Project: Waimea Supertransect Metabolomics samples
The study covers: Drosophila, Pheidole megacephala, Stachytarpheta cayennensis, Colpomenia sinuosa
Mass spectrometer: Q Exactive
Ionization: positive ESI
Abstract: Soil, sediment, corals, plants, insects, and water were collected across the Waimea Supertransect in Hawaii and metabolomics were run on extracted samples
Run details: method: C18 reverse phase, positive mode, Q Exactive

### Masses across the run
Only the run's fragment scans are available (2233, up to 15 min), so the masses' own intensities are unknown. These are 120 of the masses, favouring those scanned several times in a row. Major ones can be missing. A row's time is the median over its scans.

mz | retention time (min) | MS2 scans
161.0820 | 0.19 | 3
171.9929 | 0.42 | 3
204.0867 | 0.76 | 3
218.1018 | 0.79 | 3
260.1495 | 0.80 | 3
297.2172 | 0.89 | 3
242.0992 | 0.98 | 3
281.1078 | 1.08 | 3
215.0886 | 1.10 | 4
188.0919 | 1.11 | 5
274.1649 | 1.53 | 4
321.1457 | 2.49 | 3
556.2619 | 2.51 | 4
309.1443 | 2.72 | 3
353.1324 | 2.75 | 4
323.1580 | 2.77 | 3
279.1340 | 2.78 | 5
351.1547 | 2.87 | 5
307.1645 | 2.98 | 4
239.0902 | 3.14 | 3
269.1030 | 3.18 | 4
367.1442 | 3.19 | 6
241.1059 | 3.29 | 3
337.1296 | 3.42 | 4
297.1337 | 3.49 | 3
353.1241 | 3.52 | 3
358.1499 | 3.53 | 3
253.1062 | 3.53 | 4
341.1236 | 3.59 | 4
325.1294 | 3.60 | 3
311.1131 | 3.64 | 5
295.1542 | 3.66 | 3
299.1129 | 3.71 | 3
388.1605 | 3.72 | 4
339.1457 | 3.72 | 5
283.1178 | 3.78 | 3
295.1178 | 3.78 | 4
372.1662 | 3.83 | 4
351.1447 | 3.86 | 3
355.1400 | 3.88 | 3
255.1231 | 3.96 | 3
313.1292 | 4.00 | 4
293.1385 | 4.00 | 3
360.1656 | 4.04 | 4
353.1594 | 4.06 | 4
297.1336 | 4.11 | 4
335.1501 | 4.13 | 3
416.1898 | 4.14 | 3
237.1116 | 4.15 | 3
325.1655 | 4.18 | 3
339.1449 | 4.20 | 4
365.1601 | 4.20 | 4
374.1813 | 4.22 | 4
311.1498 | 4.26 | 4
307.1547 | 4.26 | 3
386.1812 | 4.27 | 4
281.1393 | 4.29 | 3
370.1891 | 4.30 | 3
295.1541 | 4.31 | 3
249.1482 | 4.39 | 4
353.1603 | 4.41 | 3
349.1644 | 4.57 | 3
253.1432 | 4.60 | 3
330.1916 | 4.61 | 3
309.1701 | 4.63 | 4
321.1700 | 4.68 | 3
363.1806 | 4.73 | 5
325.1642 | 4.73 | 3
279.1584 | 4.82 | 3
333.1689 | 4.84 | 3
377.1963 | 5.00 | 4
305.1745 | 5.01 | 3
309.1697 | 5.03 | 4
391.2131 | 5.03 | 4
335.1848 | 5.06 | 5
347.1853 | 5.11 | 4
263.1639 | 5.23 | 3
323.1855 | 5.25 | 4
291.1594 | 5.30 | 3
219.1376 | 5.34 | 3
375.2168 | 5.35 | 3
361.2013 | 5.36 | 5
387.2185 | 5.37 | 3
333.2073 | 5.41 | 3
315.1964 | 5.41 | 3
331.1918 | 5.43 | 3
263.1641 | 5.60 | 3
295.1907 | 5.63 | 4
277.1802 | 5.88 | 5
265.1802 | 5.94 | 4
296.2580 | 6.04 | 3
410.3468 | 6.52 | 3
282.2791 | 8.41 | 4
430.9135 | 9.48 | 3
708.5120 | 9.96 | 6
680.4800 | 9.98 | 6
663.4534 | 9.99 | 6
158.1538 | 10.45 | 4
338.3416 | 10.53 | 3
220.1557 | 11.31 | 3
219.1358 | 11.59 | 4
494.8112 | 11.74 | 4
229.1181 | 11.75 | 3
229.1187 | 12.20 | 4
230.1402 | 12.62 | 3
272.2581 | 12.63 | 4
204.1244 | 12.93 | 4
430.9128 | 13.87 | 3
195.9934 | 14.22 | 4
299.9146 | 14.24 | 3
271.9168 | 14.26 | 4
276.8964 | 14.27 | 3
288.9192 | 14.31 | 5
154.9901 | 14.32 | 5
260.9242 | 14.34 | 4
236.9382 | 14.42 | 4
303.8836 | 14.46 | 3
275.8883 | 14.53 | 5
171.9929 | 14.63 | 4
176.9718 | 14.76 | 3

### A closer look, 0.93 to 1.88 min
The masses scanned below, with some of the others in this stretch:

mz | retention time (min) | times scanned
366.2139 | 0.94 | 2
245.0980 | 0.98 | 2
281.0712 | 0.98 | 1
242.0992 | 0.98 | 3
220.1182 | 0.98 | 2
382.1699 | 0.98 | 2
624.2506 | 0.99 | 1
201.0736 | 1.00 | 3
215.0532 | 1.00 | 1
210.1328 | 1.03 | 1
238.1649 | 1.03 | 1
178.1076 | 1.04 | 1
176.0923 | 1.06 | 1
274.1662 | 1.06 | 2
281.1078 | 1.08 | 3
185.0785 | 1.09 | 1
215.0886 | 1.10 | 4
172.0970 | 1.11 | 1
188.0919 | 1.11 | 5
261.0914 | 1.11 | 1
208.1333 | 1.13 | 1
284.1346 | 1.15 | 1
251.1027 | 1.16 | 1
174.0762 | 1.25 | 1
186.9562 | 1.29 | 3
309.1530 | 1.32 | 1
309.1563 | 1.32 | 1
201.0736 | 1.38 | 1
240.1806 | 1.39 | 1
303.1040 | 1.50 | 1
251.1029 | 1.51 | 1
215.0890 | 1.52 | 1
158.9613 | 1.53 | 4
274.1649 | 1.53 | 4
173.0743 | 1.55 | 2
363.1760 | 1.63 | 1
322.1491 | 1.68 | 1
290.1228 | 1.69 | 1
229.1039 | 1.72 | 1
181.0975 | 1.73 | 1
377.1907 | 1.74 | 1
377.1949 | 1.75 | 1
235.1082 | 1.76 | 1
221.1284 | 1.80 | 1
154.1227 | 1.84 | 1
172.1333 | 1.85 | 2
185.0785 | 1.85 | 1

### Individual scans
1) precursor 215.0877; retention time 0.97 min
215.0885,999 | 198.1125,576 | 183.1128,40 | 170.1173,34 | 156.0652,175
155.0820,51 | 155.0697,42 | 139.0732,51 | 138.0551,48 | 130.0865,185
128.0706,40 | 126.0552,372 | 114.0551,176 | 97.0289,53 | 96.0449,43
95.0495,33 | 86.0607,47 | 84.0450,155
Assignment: No confident formula. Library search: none.

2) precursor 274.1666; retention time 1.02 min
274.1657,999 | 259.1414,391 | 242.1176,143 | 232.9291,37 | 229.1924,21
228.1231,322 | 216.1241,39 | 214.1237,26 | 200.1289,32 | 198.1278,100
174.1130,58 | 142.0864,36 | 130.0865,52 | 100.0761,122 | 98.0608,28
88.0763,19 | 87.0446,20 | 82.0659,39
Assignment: Fragments with one fitting formula: 98.0608 C5H8NO+, 87.0446 C4H7O2+, 82.0659 C5H8N+. No confident formula. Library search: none.

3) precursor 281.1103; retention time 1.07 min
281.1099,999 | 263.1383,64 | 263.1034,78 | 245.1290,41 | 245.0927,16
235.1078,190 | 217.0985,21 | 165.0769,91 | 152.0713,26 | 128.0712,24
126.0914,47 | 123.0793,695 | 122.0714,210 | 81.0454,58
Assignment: Fragments with one fitting formula: 81.0454 C4H5N2+. Formula candidates: C11H18N2NaO5+, score 0.09. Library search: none.

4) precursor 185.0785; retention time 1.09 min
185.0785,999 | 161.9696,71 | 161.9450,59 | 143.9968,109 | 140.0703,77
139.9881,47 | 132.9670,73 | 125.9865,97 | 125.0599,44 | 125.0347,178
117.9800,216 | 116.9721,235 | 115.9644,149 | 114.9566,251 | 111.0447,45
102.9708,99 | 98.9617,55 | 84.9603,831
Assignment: Reads as inorganic or metal-containing ion. Confidence 0.80.

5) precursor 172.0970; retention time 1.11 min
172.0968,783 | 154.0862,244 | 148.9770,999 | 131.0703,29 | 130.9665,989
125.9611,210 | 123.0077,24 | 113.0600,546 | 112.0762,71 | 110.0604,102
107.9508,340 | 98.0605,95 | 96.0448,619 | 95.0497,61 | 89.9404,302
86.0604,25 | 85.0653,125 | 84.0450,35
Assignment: Tentative composition C8H14NO3+. Some main peaks are unassigned, so the spectrum may be mixed.

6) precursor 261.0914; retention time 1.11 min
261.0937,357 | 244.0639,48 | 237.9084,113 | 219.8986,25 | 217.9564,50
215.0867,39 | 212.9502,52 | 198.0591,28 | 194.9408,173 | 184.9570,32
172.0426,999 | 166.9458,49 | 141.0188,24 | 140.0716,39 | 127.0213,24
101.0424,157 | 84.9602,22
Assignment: Likely formula C10H16N2O4S ([M+H]+, ion C10H17N2O4S+). Confidence 0.88. Likely class: Carboxylic acids and derivatives.
Peak assignments:
  m/z 101.0424 C5H9S+ loss of C5H8N2O4
  m/z 172.0426 C7H10NO2S+ loss of C3H7NO2
  m/z 244.0639 C10H14NO4S+ loss of NH3
  m/z 261.0937 C10H17N2O4S+ precursor

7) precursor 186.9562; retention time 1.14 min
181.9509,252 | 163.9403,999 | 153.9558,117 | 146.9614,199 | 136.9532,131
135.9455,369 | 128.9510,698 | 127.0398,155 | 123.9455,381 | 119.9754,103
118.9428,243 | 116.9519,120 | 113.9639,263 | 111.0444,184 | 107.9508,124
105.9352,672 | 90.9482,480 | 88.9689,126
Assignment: Reads as inorganic or metal-containing ion. Confidence 0.80.

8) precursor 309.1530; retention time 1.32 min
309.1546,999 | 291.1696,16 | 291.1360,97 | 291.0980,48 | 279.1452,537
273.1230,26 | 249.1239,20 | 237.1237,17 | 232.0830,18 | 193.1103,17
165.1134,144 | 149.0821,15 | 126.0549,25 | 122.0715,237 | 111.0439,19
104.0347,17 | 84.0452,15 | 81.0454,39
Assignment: Fragments with one fitting formula: 122.0715 C6H8N3+, 81.0454 C4H5N2+. No confident formula. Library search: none.

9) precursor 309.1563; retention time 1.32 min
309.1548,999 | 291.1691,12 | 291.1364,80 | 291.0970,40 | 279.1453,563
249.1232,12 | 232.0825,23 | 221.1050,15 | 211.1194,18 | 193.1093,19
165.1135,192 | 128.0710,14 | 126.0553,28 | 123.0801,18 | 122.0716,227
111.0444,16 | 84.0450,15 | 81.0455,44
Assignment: Fragments with one fitting formula: 81.0455 C4H5N2+. Formula candidates: C14H21N4O4+, score 0.15. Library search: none.

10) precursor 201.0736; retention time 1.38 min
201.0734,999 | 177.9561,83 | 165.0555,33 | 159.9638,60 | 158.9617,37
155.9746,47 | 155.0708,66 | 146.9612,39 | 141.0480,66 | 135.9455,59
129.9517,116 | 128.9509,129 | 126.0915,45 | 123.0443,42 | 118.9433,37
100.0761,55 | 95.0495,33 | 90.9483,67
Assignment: Reads as inorganic or metal-containing ion. A better scan would help confirm this. Confidence 0.78.

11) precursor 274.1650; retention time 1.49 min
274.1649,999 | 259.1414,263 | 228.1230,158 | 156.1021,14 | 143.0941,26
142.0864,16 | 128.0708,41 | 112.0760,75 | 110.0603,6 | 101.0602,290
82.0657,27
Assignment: Neutral losses: C2H6O to 228.1230. Formula candidates: C13H24NO5+, score 0.89. Top candidate: [M+H]+ of C13H23NO5. Under C13H24NO5+: assigned product ions: 228.1230 C11H18NO4+, 156.1021 C8H14NO2+, 142.0864 C7H12NO2+, 128.0708 C6H10NO2+, 112.0760 C6H10NO+, 101.0602 C5H9O2+, 82.0657 C5H8N+. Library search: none.

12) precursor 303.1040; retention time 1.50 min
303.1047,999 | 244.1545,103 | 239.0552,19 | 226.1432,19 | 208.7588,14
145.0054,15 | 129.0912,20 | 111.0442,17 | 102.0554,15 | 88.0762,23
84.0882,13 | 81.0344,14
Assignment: Fragments with one fitting formula: 102.0554 C4H8NO2+, 88.0762 C4H10NO+, 81.0344 C5H5O+. No confident formula. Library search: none.

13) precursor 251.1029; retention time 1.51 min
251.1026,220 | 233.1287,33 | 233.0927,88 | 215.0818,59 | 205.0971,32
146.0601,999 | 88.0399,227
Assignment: Likely formula C12H14N2O4 ([M+H]+, ion C12H15N2O4+). Confidence 0.80.
Chance of each structure for C12H14N2O4 [M+H]+:
  COC(=O)C(N)CC1(O)C(=O)Nc2ccccc21 (in silico), p=0.10
  something else, p=0.90
Peak assignments:
  m/z 88.0399 C3H6NO2+ loss of C9H9NO2
  m/z 146.0601 C9H8NO+ loss of C3H7NO3
  m/z 215.0818 C12H11N2O2+ loss of 2 H2O
  m/z 233.0927 C12H13N2O3+ loss of H2O
  m/z 251.1026 C12H15N2O4+ precursor

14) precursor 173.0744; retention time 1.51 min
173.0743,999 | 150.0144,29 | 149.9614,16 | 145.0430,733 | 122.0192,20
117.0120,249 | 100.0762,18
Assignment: Likely formula C7H12N2OS ([M+H]+, ion C7H13N2OS+). Confidence 0.90.
Chance of each structure for C7H12N2OS [M+H]+:
  3-ethyl-2-ethylimino-1,3-thiazolidin-4-one, CCN=C1SCC(=O)N1CC, p=0.13
  1,3-diethyl-2-sulfanylideneimidazolidin-4-one, CCN1CC(=O)N(CC)C1=S, p=0.09
  something else, p=0.78
Peak assignments:
  m/z 117.0120 C3H5N2OS+ loss of C4H8
  m/z 145.0430 C5H9N2OS+ loss of C2H4
  m/z 173.0743 C7H13N2OS+ precursor

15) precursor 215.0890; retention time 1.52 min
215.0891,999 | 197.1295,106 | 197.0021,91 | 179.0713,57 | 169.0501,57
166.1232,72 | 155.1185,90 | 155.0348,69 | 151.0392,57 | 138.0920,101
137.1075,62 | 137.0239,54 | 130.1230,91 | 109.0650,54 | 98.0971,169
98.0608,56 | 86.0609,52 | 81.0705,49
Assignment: Tentative composition C8H16NaO5+. This spectrum alone may not be enough to confirm it.

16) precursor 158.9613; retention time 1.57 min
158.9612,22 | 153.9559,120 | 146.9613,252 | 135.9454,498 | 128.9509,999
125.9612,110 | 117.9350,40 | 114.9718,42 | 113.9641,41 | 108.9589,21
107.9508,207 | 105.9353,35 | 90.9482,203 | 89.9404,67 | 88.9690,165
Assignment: Reads as salt cluster ion. Confidence 0.80.

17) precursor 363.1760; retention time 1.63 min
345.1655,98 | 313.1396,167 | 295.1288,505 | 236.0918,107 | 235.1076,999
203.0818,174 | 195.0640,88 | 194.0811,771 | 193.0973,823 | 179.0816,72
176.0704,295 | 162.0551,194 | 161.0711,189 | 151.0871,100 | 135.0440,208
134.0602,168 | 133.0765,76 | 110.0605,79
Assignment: Likely formula C15H26N2O8 ([M+H]+, ion C15H27N2O8+). Confidence 0.85.
Chance of each structure for C15H26N2O8 [M+H]+:
  COC(=O)C1(OC)CC(O)C(NC(C)=O)C(C(NC(C)=O)C(C)O)O1 (in silico), p=0.13
  something else, p=0.87
Peak assignments:
  m/z 110.0605 C6H8NO+
  m/z 133.0765 C8H9N2+
  m/z 134.0602 C8H8NO+
  m/z 135.0440 C8H7O2+
  m/z 151.0871 C8H11N2O+
  m/z 161.0711 C9H9N2O+
  m/z 162.0551 C9H8NO2+
  m/z 176.0704 C10H10NO2+
  m/z 179.0816 C9H11N2O2+
  m/z 193.0973 C10H13N2O2+
  m/z 194.0811 C10H12NO3+
  m/z 235.1076 C12H15N2O3+
  m/z 236.0918 C12H14NO4+
  m/z 295.1288 C14H19N2O5+
  m/z 313.1396 C14H21N2O6+
  m/z 345.1655 C15H25N2O7+ loss of H2O

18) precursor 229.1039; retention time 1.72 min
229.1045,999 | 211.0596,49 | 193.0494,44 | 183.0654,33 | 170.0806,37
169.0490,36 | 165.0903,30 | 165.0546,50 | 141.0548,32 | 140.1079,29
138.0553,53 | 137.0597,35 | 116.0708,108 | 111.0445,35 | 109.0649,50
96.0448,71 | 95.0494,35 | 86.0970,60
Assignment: No confident formula. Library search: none.

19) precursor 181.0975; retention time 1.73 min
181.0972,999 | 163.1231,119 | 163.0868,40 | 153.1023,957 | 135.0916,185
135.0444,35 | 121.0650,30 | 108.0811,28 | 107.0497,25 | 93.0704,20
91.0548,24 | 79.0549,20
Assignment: Composition C9H13N2O2+; not identified further. Confidence 1.00.
Peak assignments:
  m/z 135.0916 C8H11N2+ loss of CH2O2
  m/z 153.1023 C8H13N2O+ loss of CO
  m/z 163.0868 C9H11N2O+ loss of H2O
  m/z 181.0972 C9H13N2O2+ precursor

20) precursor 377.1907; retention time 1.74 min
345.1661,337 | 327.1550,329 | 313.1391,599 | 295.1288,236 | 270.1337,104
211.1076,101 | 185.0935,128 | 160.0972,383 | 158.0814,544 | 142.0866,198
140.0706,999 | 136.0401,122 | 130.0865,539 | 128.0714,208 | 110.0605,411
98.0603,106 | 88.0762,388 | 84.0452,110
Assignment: Neutral losses: CH4O to 345.1661. Fragments with one fitting formula: 128.0714 C6H10NO2+, 88.0762 C4H10NO+, 84.0452 C4H6NO+. Formula candidates: C16H29N2O8+, score 0.13. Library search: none.

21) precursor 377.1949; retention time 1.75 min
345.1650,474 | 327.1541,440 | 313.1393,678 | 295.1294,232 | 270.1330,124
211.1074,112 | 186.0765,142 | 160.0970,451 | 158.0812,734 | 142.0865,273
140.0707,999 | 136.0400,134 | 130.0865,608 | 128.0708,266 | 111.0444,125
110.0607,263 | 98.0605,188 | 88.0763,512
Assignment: Fragments with one fitting formula: 110.0607 C6H8NO+, 88.0763 C4H10NO+. No confident formula. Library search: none.

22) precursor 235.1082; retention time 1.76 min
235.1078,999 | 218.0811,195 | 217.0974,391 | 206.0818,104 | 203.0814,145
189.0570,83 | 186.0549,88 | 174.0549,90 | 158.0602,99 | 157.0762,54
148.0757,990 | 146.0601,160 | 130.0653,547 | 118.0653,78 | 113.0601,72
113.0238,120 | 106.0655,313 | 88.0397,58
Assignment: Composition C12H15N2O3+; not identified further. Confidence 0.99.
Peak assignments:
  m/z 88.0397 C3H6NO2+ loss of C9H9NO
  m/z 106.0655 C7H8N+ loss of C5H7NO3
  m/z 113.0238 C5H5O3+ loss of C7H10N2
  m/z 113.0601 C6H9O2+ loss of C6H6N2O
  m/z 118.0653 C8H8N+ loss of C4H7NO3
  m/z 130.0653 C9H8N+ loss of C3H7NO3
  m/z 146.0601 C9H8NO+ loss of C3H7NO2
  m/z 148.0757 C9H10NO+ loss of C3H5NO2
  m/z 157.0762 C10H9N2+ loss of C2H6O3
  m/z 158.0602 C10H8NO+ loss of C2H7NO2
  m/z 174.0549 C10H8NO2+ loss of C2H7NO
  m/z 186.0549 C11H8NO2+
  m/z 203.0814 C11H11N2O2+ loss of CH4O
  m/z 206.0818 C11H12NO3+ loss of CH3N
  m/z 217.0974 C12H13N2O2+ loss of H2O
  m/z 218.0811 C12H12NO3+ loss of NH3
  m/z 235.1078 C12H15N2O3+ precursor

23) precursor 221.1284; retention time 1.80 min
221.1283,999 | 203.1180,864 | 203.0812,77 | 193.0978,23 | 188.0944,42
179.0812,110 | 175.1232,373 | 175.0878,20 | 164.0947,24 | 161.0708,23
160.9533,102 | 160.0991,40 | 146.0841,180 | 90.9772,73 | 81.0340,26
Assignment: Likely formula C12H16N2O2 ([M+H]+, ion C12H17N2O2+). Confidence 0.73.
Peak assignments:
  m/z 146.0841 C9H10N2+•
  m/z 175.1232 C11H15N2+ loss of CH2O2
  m/z 179.0812 C9H11N2O2+ loss of C3H6
  m/z 203.1180 C12H15N2O+ loss of H2O
  m/z 221.1283 C12H17N2O2+ precursor

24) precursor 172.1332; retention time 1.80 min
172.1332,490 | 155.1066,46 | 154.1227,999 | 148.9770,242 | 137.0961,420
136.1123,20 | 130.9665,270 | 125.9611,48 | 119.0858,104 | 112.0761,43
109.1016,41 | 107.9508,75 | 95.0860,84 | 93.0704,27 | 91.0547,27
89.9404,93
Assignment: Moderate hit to gabapentin, NCC1(CC(=O)O)CCCCC1; C9H17NO2 as [M+H]+. The formula is firmer than the structure. Belongs to Carboxylic acids and derivatives.
Peak assignments:
  m/z 91.0547 C7H7+
  m/z 93.0704 C7H9+
  m/z 95.0860 C7H11+ loss of C2H7NO2
  m/z 109.1016 C8H13+ loss of CH5NO2
  m/z 119.0858 C9H11+ loss of 2 H2O + NH3
  m/z 136.1123 C9H14N+ loss of 2 H2O
  m/z 137.0961 C9H13O+ loss of H2O + NH3
  m/z 154.1227 C9H16NO+ loss of H2O
  m/z 155.1066 C9H15O2+ loss of NH3
  m/z 172.1332 C9H18NO2+ precursor

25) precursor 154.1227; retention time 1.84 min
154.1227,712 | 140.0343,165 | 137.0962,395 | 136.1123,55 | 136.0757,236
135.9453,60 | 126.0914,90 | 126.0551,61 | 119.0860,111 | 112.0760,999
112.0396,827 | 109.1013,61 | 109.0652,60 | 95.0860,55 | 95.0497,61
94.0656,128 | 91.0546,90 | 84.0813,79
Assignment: Elutes with scan 24, and together they fit one molecule, C9H17NO2, as [M+H]+ there and [M+H-H2O]+ here. So this ion is probably C9H16NO+.
Chance of each structure for C9H17NO2 [M+H-H2O]+:
  gabapentin, NCC1(CC(=O)O)CCCCC1, p=0.12
  something else, p=0.88
Peak assignments:
  m/z 84.0813 C5H10N+ loss of C4H6O
  m/z 91.0546 C7H7+
  m/z 94.0656 C6H8N+ loss of C3H8O
  m/z 95.0497 C6H7O+ loss of C3H9N
  m/z 95.0860 C7H11+ loss of C2H5NO
  m/z 109.0652 C7H9O+ loss of C2H7N
  m/z 109.1013 C8H13+ loss of CH3NO
  m/z 112.0760 C6H10NO+ loss of C3H6
  m/z 119.0860 C9H11+ loss of H2O + NH3
  m/z 126.0914 C7H12NO+ loss of C2H4
  m/z 136.1123 C9H14N+ loss of H2O
  m/z 137.0962 C9H13O+ loss of NH3
  m/z 154.1227 C9H16NO+ precursor

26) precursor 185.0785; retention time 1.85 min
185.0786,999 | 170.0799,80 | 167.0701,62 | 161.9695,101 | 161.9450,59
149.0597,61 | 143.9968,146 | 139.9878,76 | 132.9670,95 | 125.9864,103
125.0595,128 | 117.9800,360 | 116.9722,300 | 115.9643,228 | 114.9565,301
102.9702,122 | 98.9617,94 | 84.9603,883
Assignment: Tentative composition C7H14NaO4+. This spectrum alone may not be enough to confirm it. Some main peaks are unassigned, so the spectrum may be mixed.

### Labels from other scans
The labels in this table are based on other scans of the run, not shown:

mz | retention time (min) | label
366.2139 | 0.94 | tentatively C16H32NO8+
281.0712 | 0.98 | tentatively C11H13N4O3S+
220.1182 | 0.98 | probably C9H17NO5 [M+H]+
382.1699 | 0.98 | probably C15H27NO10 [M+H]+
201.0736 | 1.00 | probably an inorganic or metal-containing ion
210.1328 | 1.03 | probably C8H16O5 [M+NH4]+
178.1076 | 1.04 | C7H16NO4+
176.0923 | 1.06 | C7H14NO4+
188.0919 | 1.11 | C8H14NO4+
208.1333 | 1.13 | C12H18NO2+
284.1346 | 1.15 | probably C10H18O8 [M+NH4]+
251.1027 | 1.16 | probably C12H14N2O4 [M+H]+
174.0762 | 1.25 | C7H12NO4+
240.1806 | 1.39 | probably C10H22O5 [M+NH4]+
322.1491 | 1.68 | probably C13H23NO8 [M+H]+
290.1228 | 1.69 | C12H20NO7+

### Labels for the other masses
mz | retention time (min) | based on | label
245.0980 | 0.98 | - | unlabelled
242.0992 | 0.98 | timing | probably [M+Na]+ of the molecule that gives 220.1182 (C9H17NO5)
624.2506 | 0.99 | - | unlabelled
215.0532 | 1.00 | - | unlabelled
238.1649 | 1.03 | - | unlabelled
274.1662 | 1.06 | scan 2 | unlabelled
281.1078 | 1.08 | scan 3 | unlabelled
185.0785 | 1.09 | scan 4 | probably an inorganic or metal-containing ion
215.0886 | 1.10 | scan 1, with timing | probably [M+Na]+ of the molecule that gives 210.1328 (C8H16O5)
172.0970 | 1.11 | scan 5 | tentatively C8H14NO3+ (the spectrum may be mixed)
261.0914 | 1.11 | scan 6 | probably C10H16N2O4S [M+H]+
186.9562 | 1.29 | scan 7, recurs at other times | probably an inorganic or metal-containing ion (perhaps background, or a peak's tail)
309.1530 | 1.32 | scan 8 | unlabelled
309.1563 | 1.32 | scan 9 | unlabelled
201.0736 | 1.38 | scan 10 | probably an inorganic or metal-containing ion
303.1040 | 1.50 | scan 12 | unlabelled
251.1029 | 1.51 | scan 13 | probably C12H14N2O4 [M+H]+
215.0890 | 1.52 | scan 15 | tentatively C8H16NaO5+
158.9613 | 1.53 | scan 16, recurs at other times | probably a salt cluster ion (perhaps background, or a peak's tail)
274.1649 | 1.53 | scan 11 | unlabelled
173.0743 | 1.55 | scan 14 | probably C7H12N2OS [M+H]+
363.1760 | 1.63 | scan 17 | probably C15H26N2O8 [M+H]+
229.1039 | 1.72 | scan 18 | unlabelled
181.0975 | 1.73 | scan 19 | C9H13N2O2+
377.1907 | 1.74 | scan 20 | unlabelled
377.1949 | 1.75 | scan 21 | unlabelled
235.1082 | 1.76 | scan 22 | C12H15N2O3+
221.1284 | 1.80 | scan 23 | probably C12H16N2O2 [M+H]+
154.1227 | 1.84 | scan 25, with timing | probably [M+H-H2O]+ of the molecule that gives 172.1333 (tentatively gabapentin or an isomer)
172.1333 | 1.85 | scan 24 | tentatively gabapentin or an isomer, C9H17NO2 [M+H]+
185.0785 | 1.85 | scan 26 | tentatively C7H14NaO4+ (the spectrum may be mixed)

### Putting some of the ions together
- At 0.98 min, 2 masses probably come from one molecule, C9H17NO5: 220.1182 [M+H]+ and 242.0992 [M+Na]+.
- At 1.03 min, 2 masses probably come from one molecule, C8H16O5: 210.1328 [M+NH4]+ and 215.0886 [M+Na]+.
- At 1.85 min, 2 masses probably come from one molecule, tentatively gabapentin or an isomer (C9H17NO2): 172.1333 [M+H]+ and 154.1227 [M+H-H2O]+.